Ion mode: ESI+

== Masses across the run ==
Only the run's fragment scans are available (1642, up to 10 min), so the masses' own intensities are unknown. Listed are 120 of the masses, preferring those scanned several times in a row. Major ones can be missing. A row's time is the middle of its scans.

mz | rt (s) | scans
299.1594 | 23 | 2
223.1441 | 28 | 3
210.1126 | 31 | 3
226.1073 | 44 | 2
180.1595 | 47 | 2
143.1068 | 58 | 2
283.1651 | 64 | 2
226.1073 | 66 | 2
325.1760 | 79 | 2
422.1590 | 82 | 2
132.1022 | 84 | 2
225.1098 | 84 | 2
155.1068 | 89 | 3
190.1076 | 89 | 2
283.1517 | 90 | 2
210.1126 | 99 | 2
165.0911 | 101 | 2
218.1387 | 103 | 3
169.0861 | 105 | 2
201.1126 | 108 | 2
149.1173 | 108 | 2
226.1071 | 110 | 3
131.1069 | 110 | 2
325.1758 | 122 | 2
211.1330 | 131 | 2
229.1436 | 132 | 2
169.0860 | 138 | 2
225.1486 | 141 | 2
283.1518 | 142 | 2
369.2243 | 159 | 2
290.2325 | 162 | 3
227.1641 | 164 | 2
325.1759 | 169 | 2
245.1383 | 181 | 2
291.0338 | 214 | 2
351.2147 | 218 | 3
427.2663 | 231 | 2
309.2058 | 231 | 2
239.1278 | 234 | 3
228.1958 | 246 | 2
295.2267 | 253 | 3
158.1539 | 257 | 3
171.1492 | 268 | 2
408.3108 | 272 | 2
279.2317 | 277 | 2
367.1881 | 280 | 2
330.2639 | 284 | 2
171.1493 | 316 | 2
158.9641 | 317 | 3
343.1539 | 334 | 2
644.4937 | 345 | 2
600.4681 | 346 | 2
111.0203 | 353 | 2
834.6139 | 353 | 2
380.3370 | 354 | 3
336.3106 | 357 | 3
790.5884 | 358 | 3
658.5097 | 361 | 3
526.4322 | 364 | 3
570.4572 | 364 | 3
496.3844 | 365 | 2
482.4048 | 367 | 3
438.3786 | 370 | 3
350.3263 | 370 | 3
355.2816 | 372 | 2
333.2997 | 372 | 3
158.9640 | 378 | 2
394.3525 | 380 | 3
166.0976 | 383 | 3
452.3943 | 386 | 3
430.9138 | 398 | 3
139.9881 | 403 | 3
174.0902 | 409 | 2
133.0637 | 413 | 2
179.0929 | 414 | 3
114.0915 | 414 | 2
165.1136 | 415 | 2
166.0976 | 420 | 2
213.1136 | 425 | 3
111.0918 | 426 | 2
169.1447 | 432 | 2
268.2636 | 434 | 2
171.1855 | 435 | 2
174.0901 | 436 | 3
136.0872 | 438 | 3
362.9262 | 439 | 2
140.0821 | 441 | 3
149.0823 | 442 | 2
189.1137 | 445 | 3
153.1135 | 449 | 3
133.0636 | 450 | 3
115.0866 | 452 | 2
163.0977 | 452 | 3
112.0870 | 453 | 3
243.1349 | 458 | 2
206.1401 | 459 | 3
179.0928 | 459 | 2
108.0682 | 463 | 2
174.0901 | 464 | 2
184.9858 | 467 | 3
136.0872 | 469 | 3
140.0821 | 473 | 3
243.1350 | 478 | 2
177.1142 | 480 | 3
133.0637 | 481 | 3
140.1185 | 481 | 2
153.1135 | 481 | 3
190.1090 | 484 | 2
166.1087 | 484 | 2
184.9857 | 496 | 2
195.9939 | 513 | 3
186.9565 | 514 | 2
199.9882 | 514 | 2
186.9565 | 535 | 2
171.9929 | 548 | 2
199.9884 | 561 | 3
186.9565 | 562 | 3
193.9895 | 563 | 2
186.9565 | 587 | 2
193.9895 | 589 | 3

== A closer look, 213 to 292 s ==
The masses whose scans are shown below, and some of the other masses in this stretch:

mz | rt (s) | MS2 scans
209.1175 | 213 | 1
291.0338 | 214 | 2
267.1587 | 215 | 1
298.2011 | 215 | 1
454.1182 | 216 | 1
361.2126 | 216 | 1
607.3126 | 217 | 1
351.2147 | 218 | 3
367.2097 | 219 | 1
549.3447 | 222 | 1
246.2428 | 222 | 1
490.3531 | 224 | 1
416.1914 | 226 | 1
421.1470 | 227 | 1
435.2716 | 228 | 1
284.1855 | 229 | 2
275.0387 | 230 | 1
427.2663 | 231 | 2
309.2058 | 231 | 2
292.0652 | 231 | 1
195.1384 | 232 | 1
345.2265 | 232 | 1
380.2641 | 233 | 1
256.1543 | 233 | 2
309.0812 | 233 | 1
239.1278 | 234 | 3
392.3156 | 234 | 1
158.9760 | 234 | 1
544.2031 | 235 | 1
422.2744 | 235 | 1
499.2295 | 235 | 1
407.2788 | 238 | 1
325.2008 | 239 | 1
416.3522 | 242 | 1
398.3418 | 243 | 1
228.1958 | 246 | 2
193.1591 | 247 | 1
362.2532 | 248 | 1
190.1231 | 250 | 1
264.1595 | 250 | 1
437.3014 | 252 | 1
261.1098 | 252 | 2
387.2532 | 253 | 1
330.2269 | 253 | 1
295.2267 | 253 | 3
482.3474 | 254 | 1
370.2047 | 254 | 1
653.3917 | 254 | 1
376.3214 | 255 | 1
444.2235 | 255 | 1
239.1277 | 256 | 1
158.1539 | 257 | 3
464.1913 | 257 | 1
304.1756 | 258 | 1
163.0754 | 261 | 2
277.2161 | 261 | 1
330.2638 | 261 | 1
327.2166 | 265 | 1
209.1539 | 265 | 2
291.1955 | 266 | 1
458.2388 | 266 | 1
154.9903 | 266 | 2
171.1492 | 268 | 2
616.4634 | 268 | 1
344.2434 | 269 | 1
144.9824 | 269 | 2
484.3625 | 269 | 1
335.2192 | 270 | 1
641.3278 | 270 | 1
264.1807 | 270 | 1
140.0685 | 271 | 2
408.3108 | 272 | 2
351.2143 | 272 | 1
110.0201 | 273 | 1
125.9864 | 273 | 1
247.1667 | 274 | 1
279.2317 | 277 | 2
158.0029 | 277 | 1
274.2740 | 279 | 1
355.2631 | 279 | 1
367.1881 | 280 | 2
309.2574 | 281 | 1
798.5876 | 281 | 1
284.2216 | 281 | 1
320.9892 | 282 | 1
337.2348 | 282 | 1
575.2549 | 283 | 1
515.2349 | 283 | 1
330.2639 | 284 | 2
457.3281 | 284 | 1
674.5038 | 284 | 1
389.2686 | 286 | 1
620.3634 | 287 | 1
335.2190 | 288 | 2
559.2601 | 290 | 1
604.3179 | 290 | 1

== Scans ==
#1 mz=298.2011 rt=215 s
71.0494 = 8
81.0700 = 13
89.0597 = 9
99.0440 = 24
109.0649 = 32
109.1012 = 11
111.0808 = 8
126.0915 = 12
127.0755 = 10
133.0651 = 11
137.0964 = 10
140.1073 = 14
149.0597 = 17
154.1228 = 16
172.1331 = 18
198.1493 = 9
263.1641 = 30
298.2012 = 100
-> Composition C16H28NO4+; not identified further. Estimated probability 0.99.
Annotated peaks:
- 298.2012 precursor
- 263.1641 C16H23O3+
- 198.1493 C11H20NO2+
- 172.1331 C9H18NO2+
- 154.1228 C9H16NO+
- 149.0597 C9H9O2+
- 140.1073 C8H14NO+
- 137.0964 C9H13O+
- 133.0651 C9H9O+
- 127.0755 C7H11O2+
- 126.0915 C7H12NO+
- 111.0808 C7H11O+
- 109.1012 C8H13+
- 109.0649 C7H9O+
- 99.0440 C5H7O2+
- 81.0700 C6H9+
- 71.0494 C4H7O+

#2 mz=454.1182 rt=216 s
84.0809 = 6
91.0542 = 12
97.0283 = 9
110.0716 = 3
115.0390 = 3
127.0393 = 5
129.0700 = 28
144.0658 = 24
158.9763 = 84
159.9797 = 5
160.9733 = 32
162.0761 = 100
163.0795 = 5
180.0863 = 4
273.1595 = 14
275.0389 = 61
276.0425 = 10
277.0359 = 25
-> C22H26Cl2NO5+; most likely C22H25Cl2NO5 as [M+H]+. No structure assigned. Estimated probability 0.96.
Candidates for C22H25Cl2NO5 [M+H]+, with the chance of each:
- OCC1OC(NC2CCC(c3ccc(Cl)c(Cl)c3)c3ccccc32)C(O)C(O)C1O: 0.11
- O=C(CNC1CCC(c2ccc(Cl)c(Cl)c2)c2ccccc21)C(O)C(O)C(O)CO (in silico): 0.04
- none of these: 0.85
Annotated peaks:
- 275.0389 C16H13Cl2+
- 162.0761 C6H12NO4+
- 158.9763 C7H5Cl2+
- 144.0658 C6H10NO3+
- 129.0700 C10H9+
- 127.0393 C6H7O3+
- 97.0283 C5H5O2+
- 91.0542 C7H7+
- 84.0809 C5H10N+

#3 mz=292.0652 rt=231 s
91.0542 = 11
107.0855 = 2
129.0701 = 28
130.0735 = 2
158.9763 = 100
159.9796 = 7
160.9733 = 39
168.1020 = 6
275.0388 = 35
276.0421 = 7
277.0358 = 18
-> Composition C16H16Cl2N+; not identified further. Estimated probability 0.99. Likely class: Tetralins.
Annotated peaks:
- 275.0388 C16H13Cl2+
- 158.9763 C7H5Cl2+
- 129.0701 C10H9+
- 91.0542 C7H7+

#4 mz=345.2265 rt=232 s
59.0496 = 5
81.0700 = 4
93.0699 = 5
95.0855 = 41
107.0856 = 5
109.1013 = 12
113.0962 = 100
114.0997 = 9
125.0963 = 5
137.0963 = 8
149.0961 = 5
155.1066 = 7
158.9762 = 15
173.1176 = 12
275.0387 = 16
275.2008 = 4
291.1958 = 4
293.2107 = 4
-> Composition C18H33O6+; not identified further. Estimated probability 0.98.
Annotated peaks:
- 291.1958 C18H27O3+
- 173.1176 C9H17O3+
- 155.1066 C9H15O2+
- 149.0961 C10H13O+
- 137.0963 C9H13O+
- 125.0963 C8H13O+
- 113.0962 C7H13O+
- 109.1013 C8H13+
- 107.0856 C8H11+
- 95.0855 C7H11+
- 93.0699 C7H9+
- 81.0700 C6H9+
- 59.0496 C3H7O+

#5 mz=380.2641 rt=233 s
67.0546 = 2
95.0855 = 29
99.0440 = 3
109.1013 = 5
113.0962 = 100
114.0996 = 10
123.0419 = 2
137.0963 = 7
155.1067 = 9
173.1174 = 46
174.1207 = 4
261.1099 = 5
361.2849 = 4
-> C18H38NO7+; most likely C18H34O7 as [M+NH4]+. No structure assigned. Estimated probability 0.99. Likely class: Hydroxy acids and derivatives.
Candidates for C18H34O7 [M+NH4]+, with the chance of each:
- CCC(C)C(O)CC(O)CC(=O)OC(CC(O)CC(=O)O)C(C)CC: 0.39
- none of these: 0.61
Annotated peaks:
- 173.1174 C9H17O3+
- 155.1067 C9H15O2+
- 137.0963 C9H13O+
- 113.0962 C7H13O+
- 109.1013 C8H13+
- 95.0855 C7H11+

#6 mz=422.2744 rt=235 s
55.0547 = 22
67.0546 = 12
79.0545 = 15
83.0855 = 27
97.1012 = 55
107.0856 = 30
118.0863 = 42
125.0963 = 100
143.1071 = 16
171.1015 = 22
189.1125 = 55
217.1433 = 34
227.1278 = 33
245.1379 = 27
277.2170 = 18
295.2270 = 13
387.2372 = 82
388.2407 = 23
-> Composition C20H40NO8+; not identified further. Estimated probability 1.00. Likely class: Fatty Acyls.
Annotated peaks:
- 387.2372 C20H35O7+
- 295.2270 C18H31O3+
- 277.2170 C18H29O2+
- 245.1379 C12H21O5+
- 227.1278 C12H19O4+
- 217.1433 C11H21O4+
- 189.1125 C9H17O4+
- 171.1015 C9H15O3+
- 143.1071 C8H15O2+
- 125.0963 C8H13O+
- 107.0856 C8H11+
- 97.1012 C7H13+
- 83.0855 C6H11+
- 79.0545 C6H7+
- 67.0546 C5H7+
- 55.0547 C4H7+

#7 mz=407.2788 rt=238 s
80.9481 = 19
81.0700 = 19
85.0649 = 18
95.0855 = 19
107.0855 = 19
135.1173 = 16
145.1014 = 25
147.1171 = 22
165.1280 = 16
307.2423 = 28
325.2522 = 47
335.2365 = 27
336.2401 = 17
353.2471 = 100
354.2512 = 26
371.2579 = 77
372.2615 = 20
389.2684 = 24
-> C24H39O5+; most likely C24H38O5 as [M+H]+. No structure assigned. Estimated probability 0.96. Likely class: Steroids and steroid derivatives.
Candidates for C24H38O5 [M+H]+, with the chance of each:
- 3-alpha-7-beta-12-keto, CC(CCC(=O)O)C1CCC2C3C(O)CC4CC(O)CCC4(C)C3CC(=O)C12C: 0.13
- CC(CCC(=O)O)C1CCC2C3CCC4CC(O)CCC4(C)C3C(O)C(=O)C12C: 0.11
- 3alpha,9alpha-Dihydroxy-11-oxo-5beta-cholan-24-oic Acid, CC(CCC(=O)O)C1CCC2C3CCC4CC(O)CCC4(C)C3(O)C(=O)CC12C: 0.05
- CC(CCC(=O)O)C1CC(=O)C2C3CCC4CC(O)CCC4(C)C3CC(O)C12C: 0.03
- none of these: 0.68
Annotated peaks:
- 389.2684 C24H37O4+
- 371.2579 C24H35O3+
- 353.2471 C24H33O2+
- 335.2365 C24H31O+
- 325.2522 C23H33O+
- 307.2423 C23H31+
- 165.1280 C11H17O+
- 147.1171 C11H15+
- 145.1014 C11H13+
- 135.1173 C10H15+
- 107.0855 C8H11+
- 95.0855 C7H11+
- 85.0649 C5H9O+
- 81.0700 C6H9+

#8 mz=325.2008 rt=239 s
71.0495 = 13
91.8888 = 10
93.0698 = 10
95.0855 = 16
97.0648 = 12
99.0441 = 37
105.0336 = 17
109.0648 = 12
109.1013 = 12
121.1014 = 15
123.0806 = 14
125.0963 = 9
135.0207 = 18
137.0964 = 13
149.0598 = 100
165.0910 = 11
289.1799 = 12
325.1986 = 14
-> Tentative composition C18H29O5+. Estimated probability 0.81.
Annotated peaks:
- 325.1986 precursor
- 289.1799 C18H25O3+
- 165.0910 C10H13O2+
- 149.0598 C9H9O2+
- 137.0964 C9H13O+
- 125.0963 C8H13O+
- 123.0806 C8H11O+
- 121.1014 C9H13+
- 109.1013 C8H13+
- 109.0648 C7H9O+
- 105.0336 C7H5O+
- 99.0441 C5H7O2+
- 97.0648 C6H9O+
- 95.0855 C7H11+
- 93.0698 C7H9+
- 71.0495 C4H7O+

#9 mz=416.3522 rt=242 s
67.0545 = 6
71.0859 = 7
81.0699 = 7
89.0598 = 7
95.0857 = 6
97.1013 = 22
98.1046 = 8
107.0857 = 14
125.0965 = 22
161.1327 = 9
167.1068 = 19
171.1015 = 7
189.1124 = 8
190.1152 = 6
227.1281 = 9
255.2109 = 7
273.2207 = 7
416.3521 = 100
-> Composition C27H46NO2+; not identified further. Estimated probability 1.00.
Annotated peaks:
- 416.3521 precursor
- 273.2207 C19H29O+
- 255.2109 C19H27+
- 167.1068 C10H15O2+
- 161.1327 C12H17+
- 125.0965 C8H13O+
- 107.0857 C8H11+
- 97.1013 C7H13+
- 95.0857 C7H11+
- 81.0699 C6H9+
- 71.0859 C5H11+
- 67.0545 C5H7+

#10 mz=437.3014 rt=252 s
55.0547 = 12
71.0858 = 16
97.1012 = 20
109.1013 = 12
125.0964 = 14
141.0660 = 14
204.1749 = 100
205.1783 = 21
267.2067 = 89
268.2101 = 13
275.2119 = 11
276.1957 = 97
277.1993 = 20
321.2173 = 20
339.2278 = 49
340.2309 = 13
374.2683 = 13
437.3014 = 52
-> Tentative composition C24H41N2O5+. Estimated probability 0.64.
Annotated peaks:
- 437.3014 precursor
- 374.2683 C23H36NO3+
- 339.2278 C18H31N2O4+
- 321.2173 C18H29N2O3+
- 276.1957 C17H26NO2+
- 275.2119 C17H27N2O+
- 267.2067 C15H27N2O2+
- 204.1749 C14H22N+
- 141.0660 C6H9N2O2+
- 125.0964 C8H13O+
- 109.1013 C8H13+
- 97.1012 C7H13+
- 71.0858 C5H11+
- 55.0547 C4H7+

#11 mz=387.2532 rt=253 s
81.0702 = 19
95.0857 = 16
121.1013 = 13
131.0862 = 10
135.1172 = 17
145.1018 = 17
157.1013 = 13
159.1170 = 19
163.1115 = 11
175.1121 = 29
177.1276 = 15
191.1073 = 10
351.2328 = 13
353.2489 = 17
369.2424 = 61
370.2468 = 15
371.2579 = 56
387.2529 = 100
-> Composition C24H35O4+; not identified further. Estimated probability 0.97. Likely class: Steroids and steroid derivatives.
Annotated peaks:
- 387.2529 precursor
- 369.2424 C24H33O3+
- 351.2328 C24H31O2+
- 191.1073 C12H15O2+
- 177.1276 C12H17O+
- 175.1121 C12H15O+
- 163.1115 C11H15O+
- 159.1170 C12H15+
- 157.1013 C12H13+
- 145.1018 C11H13+
- 135.1172 C10H15+
- 131.0862 C10H11+
- 121.1013 C9H13+
- 95.0857 C7H11+
- 81.0702 C6H9+

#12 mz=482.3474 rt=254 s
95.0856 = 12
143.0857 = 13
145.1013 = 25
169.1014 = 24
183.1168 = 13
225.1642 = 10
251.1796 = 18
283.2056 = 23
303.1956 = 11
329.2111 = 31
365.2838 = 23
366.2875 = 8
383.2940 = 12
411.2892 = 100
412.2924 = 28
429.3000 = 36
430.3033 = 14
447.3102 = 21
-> C27H48NO6+; most likely C27H44O6 as [M+NH4]+. No structure assigned. Estimated probability 0.94. Likely class: Steroids and steroid derivatives.
Candidates for C27H44O6 [M+NH4]+, with the chance of each:
- Ecdysone, CC(C(O)CCC(C)(C)O)C1CCC2(O)C3=CC(=O)C4CC(O)C(O)CC4(C)C3CCC12C: 0.15
- Ponasterone A, CC(C)CCC(O)C(C)(O)C1CCC2(O)C3=CC(=O)C4CC(O)C(O)CC4(C)C3CCC12C: 0.08
- CC(=CCCC(C)C1CCC2C3C(O)CC4CC(O)CC(O)C4(C)C3CC(O)C12C)C(=O)O: 0.03
- none of these: 0.74
Annotated peaks:
- 447.3102 C27H43O5+
- 429.3000 C27H41O4+
- 411.2892 C27H39O3+
- 383.2940 C26H39O2+
- 365.2838 C26H37O+
- 251.1796 C19H23+
- 225.1642 C17H21+
- 183.1168 C14H15+
- 169.1014 C13H13+
- 145.1013 C11H13+
- 143.0857 C11H11+
- 95.0856 C7H11+

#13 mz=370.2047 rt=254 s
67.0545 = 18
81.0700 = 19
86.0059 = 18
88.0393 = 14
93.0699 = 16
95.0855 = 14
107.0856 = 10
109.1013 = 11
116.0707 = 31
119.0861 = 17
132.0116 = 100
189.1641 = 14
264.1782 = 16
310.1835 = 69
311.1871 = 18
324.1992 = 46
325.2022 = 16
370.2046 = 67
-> C19H32NO4S+; most likely C19H31NO4S as [M+H]+. No structure assigned. Estimated probability 0.87. Likely class: Carboxylic acids and derivatives.
Annotated peaks:
- 370.2046 precursor
- 324.1992 C18H30NO2S+
- 310.1835 C17H28NO2S+
- 264.1782 C16H26NS+
- 189.1641 C14H21+
- 132.0116 C4H6NO2S+
- 119.0861 C9H11+
- 116.0707 C5H10NO2+
- 109.1013 C8H13+
- 107.0856 C8H11+
- 95.0855 C7H11+
- 93.0699 C7H9+
- 88.0393 C3H6NO2+
- 86.0059 C3H4NS+
- 81.0700 C6H9+
- 67.0545 C5H7+

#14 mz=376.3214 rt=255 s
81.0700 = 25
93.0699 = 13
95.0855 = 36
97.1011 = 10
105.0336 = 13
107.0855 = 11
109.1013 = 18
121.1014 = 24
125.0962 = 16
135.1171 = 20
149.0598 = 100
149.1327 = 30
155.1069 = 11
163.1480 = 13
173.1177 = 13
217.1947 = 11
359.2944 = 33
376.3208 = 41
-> Tentative composition C24H42NO2+. Estimated probability 0.75.
Annotated peaks:
- 376.3208 precursor
- 359.2944 C24H39O2+
- 217.1947 C16H25+
- 163.1480 C12H19+
- 155.1069 C9H15O2+
- 149.1327 C11H17+
- 149.0598 C9H9O2+
- 135.1171 C10H15+
- 125.0962 C8H13O+
- 121.1014 C9H13+
- 109.1013 C8H13+
- 107.0855 C8H11+
- 105.0336 C7H5O+
- 97.1011 C7H13+
- 95.0855 C7H11+
- 93.0699 C7H9+
- 81.0700 C6H9+

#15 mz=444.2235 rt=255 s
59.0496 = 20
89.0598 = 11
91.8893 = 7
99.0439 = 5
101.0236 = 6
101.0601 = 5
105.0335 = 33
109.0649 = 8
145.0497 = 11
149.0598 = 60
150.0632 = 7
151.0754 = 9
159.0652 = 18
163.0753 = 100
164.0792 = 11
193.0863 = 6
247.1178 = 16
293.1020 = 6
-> C21H34NO9+; most likely C21H30O9 as [M+NH4]+. No structure assigned. Estimated probability 0.94. Likely class: Benzene and substituted derivatives.
Annotated peaks:
- 247.1178 C11H19O6+
- 193.0863 C11H13O3+
- 163.0753 C10H11O2+
- 159.0652 C7H11O4+
- 151.0754 C9H11O2+
- 149.0598 C9H9O2+
- 145.0497 C6H9O4+
- 109.0649 C7H9O+
- 105.0335 C7H5O+
- 101.0601 C5H9O2+
- 101.0236 C4H5O3+
- 99.0439 C5H7O2+
- 89.0598 C4H9O2+
- 59.0496 C3H7O+

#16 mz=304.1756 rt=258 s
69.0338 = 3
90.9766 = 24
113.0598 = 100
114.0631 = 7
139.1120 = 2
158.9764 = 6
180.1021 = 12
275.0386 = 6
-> C14H26NO6+; most likely C14H22O6 as [M+NH4]+. No structure assigned. Estimated probability 0.95. Likely class: Carboxylic acids and derivatives.
Candidates for C14H22O6 [M+NH4]+, with the chance of each:
- C=C(C)C(=O)OCCOCCOCCOC(=O)C(=C)C: 0.51
- C=C(C)C(=O)OC(C)OC(C)OC(C)OC(=O)C(=C)C: 0.03
- none of these: 0.46
Annotated peaks:
- 113.0598 C6H9O2+

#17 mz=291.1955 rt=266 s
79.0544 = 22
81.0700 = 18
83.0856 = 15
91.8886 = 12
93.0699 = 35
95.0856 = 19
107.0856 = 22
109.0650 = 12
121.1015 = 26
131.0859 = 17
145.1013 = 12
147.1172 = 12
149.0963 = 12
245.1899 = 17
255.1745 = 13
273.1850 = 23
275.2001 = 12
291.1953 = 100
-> Composition C18H27O3+; not identified further. Estimated probability 1.00.
Annotated peaks:
- 291.1953 precursor
- 273.1850 C18H25O2+
- 255.1745 C18H23O+
- 245.1899 C17H25O+
- 149.0963 C10H13O+
- 147.1172 C11H15+
- 145.1013 C11H13+
- 131.0859 C10H11+
- 121.1015 C9H13+
- 109.0650 C7H9O+
- 107.0856 C8H11+
- 95.0856 C7H11+
- 93.0699 C7H9+
- 83.0856 C6H11+
- 81.0700 C6H9+
- 79.0544 C6H7+

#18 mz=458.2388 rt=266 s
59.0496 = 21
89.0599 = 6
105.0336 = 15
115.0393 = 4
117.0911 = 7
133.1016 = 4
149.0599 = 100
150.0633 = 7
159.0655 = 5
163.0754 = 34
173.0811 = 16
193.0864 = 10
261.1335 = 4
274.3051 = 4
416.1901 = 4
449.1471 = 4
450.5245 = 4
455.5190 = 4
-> C22H36NO9+; most likely C22H32O9 as [M+NH4]+. No structure assigned. Estimated probability 0.94. Likely class: Benzene and substituted derivatives.
Annotated peaks:
- 193.0864 C11H13O3+
- 173.0811 C8H13O4+
- 163.0754 C10H11O2+
- 159.0655 C7H11O4+
- 149.0599 C9H9O2+
- 117.0911 C6H13O2+
- 115.0393 C5H7O3+
- 105.0336 C7H5O+
- 89.0599 C4H9O2+
- 59.0496 C3H7O+

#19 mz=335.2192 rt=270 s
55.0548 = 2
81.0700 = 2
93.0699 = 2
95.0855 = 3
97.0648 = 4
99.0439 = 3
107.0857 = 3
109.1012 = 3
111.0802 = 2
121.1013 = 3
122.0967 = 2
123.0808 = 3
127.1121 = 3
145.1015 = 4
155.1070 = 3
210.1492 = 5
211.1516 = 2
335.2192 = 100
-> Composition C18H32NaO4+; not identified further. Another ion of the same compound would help confirm this. Estimated probability 0.95.
Annotated peaks:
- 335.2192 precursor
- 155.1070 C9H15O2+
- 145.1015 C11H13+
- 127.1121 C8H15O+
- 123.0808 C8H11O+
- 121.1013 C9H13+
- 111.0802 C7H11O+
- 109.1012 C8H13+
- 107.0857 C8H11+
- 99.0439 C5H7O2+
- 97.0648 C6H9O+
- 95.0855 C7H11+
- 93.0699 C7H9+
- 81.0700 C6H9+
- 55.0548 C4H7+

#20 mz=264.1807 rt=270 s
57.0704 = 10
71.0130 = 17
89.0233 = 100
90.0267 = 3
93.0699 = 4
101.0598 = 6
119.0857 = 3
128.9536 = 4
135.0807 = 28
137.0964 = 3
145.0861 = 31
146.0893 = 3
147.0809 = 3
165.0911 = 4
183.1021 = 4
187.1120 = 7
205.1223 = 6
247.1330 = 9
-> Likely dibutyl (s)-malate, CCCCOC(=O)CC(O)C(=O)OCCCC (C12H22O5, [M+NH4]+). Estimated probability 0.70.
Candidates for C12H22O5 [M+NH4]+, with the chance of each:
- dibutyl (s)-malate, CCCCOC(=O)CC(O)C(=O)OCCCC: 0.70
- none of these: 0.30
Annotated peaks:
- 183.1021 C10H15O3+
- 165.0911 C10H13O2+
- 145.0861 C7H13O3+
- 135.0807 C9H11O+
- 101.0598 C5H9O2+ (piece *C(=O)OCCCC)
- 89.0233 C3H5O3+
- 71.0130 C3H3O2+
- 57.0704 C4H9+ (piece *CCCC)

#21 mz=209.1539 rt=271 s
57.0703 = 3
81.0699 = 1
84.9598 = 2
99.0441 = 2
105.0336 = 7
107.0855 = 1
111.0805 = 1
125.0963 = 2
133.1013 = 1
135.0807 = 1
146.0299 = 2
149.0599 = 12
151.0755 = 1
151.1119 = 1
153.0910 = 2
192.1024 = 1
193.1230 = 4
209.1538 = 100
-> Tentative composition C13H21O2+. Estimated probability 0.67.
Annotated peaks:
- 209.1538 precursor
- 193.1230 C12H17O2+
- 153.0910 C9H13O2+
- 151.1119 C10H15O+
- 151.0755 C9H11O2+
- 135.0807 C9H11O+
- 133.1013 C10H13+
- 125.0963 C8H13O+
- 111.0805 C7H11O+
- 107.0855 C8H11+
- 105.0336 C7H5O+
- 99.0441 C5H7O2+
- 81.0699 C6H9+
- 57.0703 C4H9+

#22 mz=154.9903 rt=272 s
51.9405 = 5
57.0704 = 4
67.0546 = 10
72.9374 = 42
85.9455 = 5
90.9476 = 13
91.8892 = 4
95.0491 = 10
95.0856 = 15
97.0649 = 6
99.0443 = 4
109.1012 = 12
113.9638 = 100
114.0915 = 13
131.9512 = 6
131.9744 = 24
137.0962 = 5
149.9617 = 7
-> Likely iron adduct ion: FeC4H7N2O+. Estimated probability 0.96.

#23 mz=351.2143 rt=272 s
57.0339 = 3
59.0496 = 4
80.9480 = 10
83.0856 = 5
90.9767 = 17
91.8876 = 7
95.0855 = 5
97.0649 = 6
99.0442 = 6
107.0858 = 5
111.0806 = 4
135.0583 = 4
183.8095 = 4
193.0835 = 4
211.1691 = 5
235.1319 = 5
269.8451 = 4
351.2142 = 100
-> Tentative composition C18H32NaO5+. A better scan would help confirm this.

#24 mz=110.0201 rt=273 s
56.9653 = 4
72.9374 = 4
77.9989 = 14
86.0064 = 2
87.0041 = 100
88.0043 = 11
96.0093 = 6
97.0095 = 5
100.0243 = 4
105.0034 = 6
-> Likely inorganic or metal-containing ion. Estimated probability 0.91.

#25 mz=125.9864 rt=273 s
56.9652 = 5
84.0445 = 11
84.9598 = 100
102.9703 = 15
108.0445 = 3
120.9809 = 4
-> Likely calcium adduct ion: CaC3H4NO2+. Estimated probability 0.65.

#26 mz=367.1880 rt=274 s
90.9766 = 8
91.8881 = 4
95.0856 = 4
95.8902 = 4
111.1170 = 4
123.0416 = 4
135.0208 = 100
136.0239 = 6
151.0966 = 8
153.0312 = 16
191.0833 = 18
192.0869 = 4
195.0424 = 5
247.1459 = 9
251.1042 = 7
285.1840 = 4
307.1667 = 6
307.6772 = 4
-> Tentative composition C18H32KO5+. Another ion of the same compound would help confirm this. Estimated probability 0.53.
Annotated peaks:
- 307.1667 C16H28KO3+
- 251.1042 C12H20KO3+
- 247.1459 C14H24KO+
- 195.0424 C8H12KO3+
- 191.0833 C10H16KO+
- 153.0312 C6H10KO2+
- 151.0966 C6H15O4+
- 135.0208 C6H8KO+
- 111.1170 C8H15+

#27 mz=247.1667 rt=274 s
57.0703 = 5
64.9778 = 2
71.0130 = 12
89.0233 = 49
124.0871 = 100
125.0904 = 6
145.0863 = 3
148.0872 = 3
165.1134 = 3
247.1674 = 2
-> Composition C14H24NaO2+; not identified further. Another ion of the same compound would help confirm this.

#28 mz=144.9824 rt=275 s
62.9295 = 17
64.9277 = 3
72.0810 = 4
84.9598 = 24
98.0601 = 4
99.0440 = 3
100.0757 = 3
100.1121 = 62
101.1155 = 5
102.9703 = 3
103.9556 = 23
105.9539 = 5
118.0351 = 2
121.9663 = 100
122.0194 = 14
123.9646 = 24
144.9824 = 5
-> Likely inorganic or metal-containing ion. A better scan would help confirm this. Estimated probability 0.78.

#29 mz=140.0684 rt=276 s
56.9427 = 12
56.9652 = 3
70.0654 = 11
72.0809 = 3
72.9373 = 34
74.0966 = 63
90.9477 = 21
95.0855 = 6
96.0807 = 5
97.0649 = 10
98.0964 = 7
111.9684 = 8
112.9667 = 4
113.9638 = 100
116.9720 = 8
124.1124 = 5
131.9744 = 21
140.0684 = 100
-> Small ions: 70.0654 C4H8N+.

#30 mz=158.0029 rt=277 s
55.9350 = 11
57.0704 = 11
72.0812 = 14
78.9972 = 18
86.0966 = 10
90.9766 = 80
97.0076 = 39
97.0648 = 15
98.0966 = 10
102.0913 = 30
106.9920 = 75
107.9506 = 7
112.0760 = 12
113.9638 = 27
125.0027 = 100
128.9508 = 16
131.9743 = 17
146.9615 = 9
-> Unassigned.

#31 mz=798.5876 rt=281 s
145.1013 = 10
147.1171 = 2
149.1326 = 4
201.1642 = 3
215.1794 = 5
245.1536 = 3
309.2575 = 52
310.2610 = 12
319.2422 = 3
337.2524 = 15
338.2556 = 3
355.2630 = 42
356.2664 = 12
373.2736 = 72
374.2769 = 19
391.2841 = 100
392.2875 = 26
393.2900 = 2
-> Likely 12-Ketolithocholic acid, CC(CCC(=O)O)C1CCC2C3CCC4CC(O)CCC4(C)C3CC(=O)C12C or a close isomer (C24H38O4, [2M+NH4]+). Estimated probability 0.78. Likely class: Steroids and steroid derivatives. Another ion of the same compound would help confirm this.
Annotated peaks:
- 391.2841 C24H39O4+
- 373.2736 C24H37O3+
- 355.2630 C24H35O2+
- 337.2524 C24H33O+
- 309.2575 C23H33+
- 215.1794 C16H23+
- 145.1013 C11H13+

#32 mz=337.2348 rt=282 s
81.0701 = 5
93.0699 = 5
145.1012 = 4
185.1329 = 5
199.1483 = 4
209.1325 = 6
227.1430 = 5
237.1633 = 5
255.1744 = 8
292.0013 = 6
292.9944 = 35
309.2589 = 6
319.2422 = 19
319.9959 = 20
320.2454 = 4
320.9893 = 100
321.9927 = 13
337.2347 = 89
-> Tentative composition C18H34NaO4+. A better scan would help confirm this. Much of the strong signal is not assigned to this ion.

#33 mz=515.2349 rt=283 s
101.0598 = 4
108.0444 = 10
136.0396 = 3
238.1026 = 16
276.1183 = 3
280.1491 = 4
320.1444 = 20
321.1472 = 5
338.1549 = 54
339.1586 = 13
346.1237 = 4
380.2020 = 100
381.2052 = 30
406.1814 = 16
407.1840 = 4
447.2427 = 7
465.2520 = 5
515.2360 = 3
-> C31H32FN2O4+; most likely C31H31FN2O4 as [M+H]+. No structure assigned. Estimated probability 0.85.
Candidates for C31H31FN2O4 [M+H]+, with the chance of each:
- CC(C)c1c(C(=O)Nc2ccc(O)cc2)c(-c2ccccc2)c(-c2ccc(F)cc2)n1CCCCC(=O)O (in silico): 0.16
- none of these: 0.84
Annotated peaks:
- 515.2360 precursor
- 346.1237 C22H17FNO2+
- 238.1026 C16H13FN+
- 108.0444 C6H6NO+
- 101.0598 C5H9O2+

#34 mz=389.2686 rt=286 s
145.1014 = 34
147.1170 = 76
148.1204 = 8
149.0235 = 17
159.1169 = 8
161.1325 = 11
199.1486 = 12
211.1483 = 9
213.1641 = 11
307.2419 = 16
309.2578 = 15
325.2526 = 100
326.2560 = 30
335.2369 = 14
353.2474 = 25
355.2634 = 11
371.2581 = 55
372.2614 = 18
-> Level 3: related to the [M+H-H2O]+ ion of 12-Ketolithocholic acid, CC(CCC(=O)O)C1CCC2C3CCC4CC(O)CCC4(C)C3CC(=O)C12C, with +O (+15.9949 Da). That gives C24H37O4+. The scaffold is a hypothesis.
Annotated peaks:
- 371.2581 C24H35O3+
- 353.2474 C24H33O2+
- 335.2369 C24H31O+
- 325.2526 C23H33O+
- 309.2578 C23H33+
- 213.1641 C16H21+
- 211.1483 C16H19+
- 199.1486 C15H19+
- 161.1325 C12H17+
- 159.1169 C12H15+
- 147.1170 C11H15+
- 145.1014 C11H13+

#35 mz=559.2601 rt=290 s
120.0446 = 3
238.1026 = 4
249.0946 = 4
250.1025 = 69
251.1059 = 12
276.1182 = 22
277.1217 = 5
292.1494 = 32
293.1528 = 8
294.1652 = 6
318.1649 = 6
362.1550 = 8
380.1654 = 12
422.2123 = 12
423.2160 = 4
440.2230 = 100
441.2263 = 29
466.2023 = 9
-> C33H36FN2O5+; most likely C33H35FN2O5 as [M+H]+. No structure assigned. Estimated probability 1.00. Likely class: Pyrroles.
Annotated peaks:
- 318.1649 C22H21FN+
- 294.1652 C20H21FN+
- 292.1494 C20H19FN+
- 276.1182 C19H15FN+
- 250.1025 C17H13FN+
- 238.1026 C16H13FN+

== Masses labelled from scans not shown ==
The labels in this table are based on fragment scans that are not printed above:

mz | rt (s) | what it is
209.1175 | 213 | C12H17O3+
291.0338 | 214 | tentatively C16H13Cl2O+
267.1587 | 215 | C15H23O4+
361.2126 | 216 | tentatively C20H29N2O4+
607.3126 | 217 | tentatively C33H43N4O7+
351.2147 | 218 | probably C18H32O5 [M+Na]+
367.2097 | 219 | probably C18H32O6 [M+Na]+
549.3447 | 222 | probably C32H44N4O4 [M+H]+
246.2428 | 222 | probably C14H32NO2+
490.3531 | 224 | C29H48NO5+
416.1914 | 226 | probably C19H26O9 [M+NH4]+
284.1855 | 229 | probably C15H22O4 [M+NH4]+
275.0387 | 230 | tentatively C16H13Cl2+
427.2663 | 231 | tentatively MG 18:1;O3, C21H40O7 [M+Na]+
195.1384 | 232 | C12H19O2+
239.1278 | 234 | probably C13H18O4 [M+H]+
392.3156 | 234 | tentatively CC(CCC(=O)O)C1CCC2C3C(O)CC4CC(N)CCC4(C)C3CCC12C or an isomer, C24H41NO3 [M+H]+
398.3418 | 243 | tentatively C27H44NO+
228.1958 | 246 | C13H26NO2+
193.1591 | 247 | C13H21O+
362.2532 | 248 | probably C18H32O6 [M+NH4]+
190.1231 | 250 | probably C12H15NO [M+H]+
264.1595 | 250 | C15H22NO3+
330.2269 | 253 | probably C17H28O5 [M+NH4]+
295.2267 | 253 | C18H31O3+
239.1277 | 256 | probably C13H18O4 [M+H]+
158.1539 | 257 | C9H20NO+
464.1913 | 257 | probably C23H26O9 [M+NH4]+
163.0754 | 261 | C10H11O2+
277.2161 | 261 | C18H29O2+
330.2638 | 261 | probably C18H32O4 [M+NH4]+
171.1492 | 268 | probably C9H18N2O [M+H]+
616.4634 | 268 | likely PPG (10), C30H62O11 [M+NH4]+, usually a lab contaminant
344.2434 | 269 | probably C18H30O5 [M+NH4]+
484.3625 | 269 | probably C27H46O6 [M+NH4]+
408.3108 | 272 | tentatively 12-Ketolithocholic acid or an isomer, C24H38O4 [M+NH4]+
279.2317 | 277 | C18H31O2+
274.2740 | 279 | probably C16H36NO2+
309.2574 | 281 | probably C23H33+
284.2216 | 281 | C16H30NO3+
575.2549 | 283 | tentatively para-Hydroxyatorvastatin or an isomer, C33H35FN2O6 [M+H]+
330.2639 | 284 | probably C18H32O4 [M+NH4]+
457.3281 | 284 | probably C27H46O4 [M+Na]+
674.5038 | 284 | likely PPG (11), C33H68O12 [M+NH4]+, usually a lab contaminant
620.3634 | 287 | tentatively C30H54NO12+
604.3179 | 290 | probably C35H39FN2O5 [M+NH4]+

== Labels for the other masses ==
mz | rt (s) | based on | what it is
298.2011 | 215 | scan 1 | C16H28NO4+
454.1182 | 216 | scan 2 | probably C22H25Cl2NO5 [M+H]+
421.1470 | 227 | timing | probably [M+Na]+ of the molecule that gives 416.1914 (C19H26O9)
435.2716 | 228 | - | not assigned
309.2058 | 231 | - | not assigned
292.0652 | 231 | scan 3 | C16H16Cl2N+
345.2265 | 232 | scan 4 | C18H33O6+
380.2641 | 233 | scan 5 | probably C18H34O7 [M+NH4]+
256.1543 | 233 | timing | probably [M+NH4]+ of the molecule that gives 239.1278 (C13H18O4)
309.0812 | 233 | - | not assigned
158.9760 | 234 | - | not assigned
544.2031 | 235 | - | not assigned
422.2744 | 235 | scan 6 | C20H40NO8+
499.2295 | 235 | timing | probably [2M+Na]+ of the molecule that gives 239.1278 (C13H18O4)
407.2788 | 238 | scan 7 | probably C24H38O5 [M+H]+
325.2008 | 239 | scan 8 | tentatively C18H29O5+
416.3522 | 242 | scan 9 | C27H46NO2+
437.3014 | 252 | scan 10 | tentatively C24H41N2O5+
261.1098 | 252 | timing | probably [M+Na]+ of the molecule that gives 239.1277 (C13H18O4)
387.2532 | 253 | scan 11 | C24H35O4+
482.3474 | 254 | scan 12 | probably C27H44O6 [M+NH4]+
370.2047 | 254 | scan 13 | probably C19H31NO4S [M+H]+
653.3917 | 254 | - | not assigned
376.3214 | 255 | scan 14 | tentatively C24H42NO2+
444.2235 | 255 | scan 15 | probably C21H30O9 [M+NH4]+
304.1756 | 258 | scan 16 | probably C14H22O6 [M+NH4]+
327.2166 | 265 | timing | probably [M+H]+ of the molecule that gives 344.2434 (C18H30O5)
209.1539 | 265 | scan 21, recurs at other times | tentatively C13H21O2+ (perhaps background, or a peak's tail)
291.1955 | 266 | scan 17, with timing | probably [M+H-2H2O]+ of the molecule that gives 344.2434 (C18H30O5)
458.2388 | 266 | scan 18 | probably C22H32O9 [M+NH4]+
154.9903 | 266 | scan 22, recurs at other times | probably an iron adduct ion (perhaps background, or a peak's tail)
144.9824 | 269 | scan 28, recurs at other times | probably an inorganic or metal-containing ion (perhaps background, or a peak's tail)
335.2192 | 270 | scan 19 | probably C18H32NaO4+
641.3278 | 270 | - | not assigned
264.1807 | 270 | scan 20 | likely dibutyl (s)-malate, C12H22O5 [M+NH4]+, usually a lab contaminant
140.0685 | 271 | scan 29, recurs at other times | not assigned (perhaps background, or a peak's tail)
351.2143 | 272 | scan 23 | tentatively C18H32NaO5+
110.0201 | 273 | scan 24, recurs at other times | probably an inorganic or metal-containing ion (perhaps background, or a peak's tail)
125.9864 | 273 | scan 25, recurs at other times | probably a calcium adduct ion (perhaps background, or a peak's tail)
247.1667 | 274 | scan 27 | probably C14H24NaO2+
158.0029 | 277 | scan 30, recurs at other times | not assigned (perhaps background, or a peak's tail)
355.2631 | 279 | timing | probably [M+H-2H2O]+ of the molecule that gives 798.5876 (likely 12-Ketolithocholic acid or an isomer)
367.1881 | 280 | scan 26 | tentatively C18H32KO5+
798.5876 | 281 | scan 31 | likely 12-Ketolithocholic acid or an isomer, C24H38O4 [2M+NH4]+
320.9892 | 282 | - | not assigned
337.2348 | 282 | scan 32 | tentatively C18H34NaO4+ (the spectrum may be mixed)
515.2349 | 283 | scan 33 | probably C31H31FN2O4 [M+H]+
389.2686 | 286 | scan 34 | C24H37O4+
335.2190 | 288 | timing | probably [M+Na]+ of the molecule that gives 330.2639 (C18H32O4)
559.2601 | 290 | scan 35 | probably C33H35FN2O5 [M+H]+

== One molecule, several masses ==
- At 226 s, 2 masses probably come from one molecule, C19H26O9: 416.1914 [M+NH4]+ and 421.1470 [M+Na]+.
- At 234 s, 3 masses probably come from one molecule, C13H18O4: 239.1278 [M+H]+, 256.1543 [M+NH4]+ and 499.2295 [2M+Na]+.
- At 256 s, 2 masses probably come from one molecule, C13H18O4: 239.1277 [M+H]+ and 261.1098 [M+Na]+.
- At 269 s, 3 masses probably come from one molecule, C18H30O5: 344.2434 [M+NH4]+, 327.2166 [M+H]+ and 291.1955 [M+H-2H2O]+.
- At 281 s, 2 masses probably come from one molecule, likely 12-Ketolithocholic acid or an isomer (C24H38O4): 798.5876 [2M+NH4]+ and 355.2631 [M+H-2H2O]+.
- At 284 s, 2 masses probably come from one molecule, C18H32O4: 330.2639 [M+NH4]+ and 335.2190 [M+Na]+.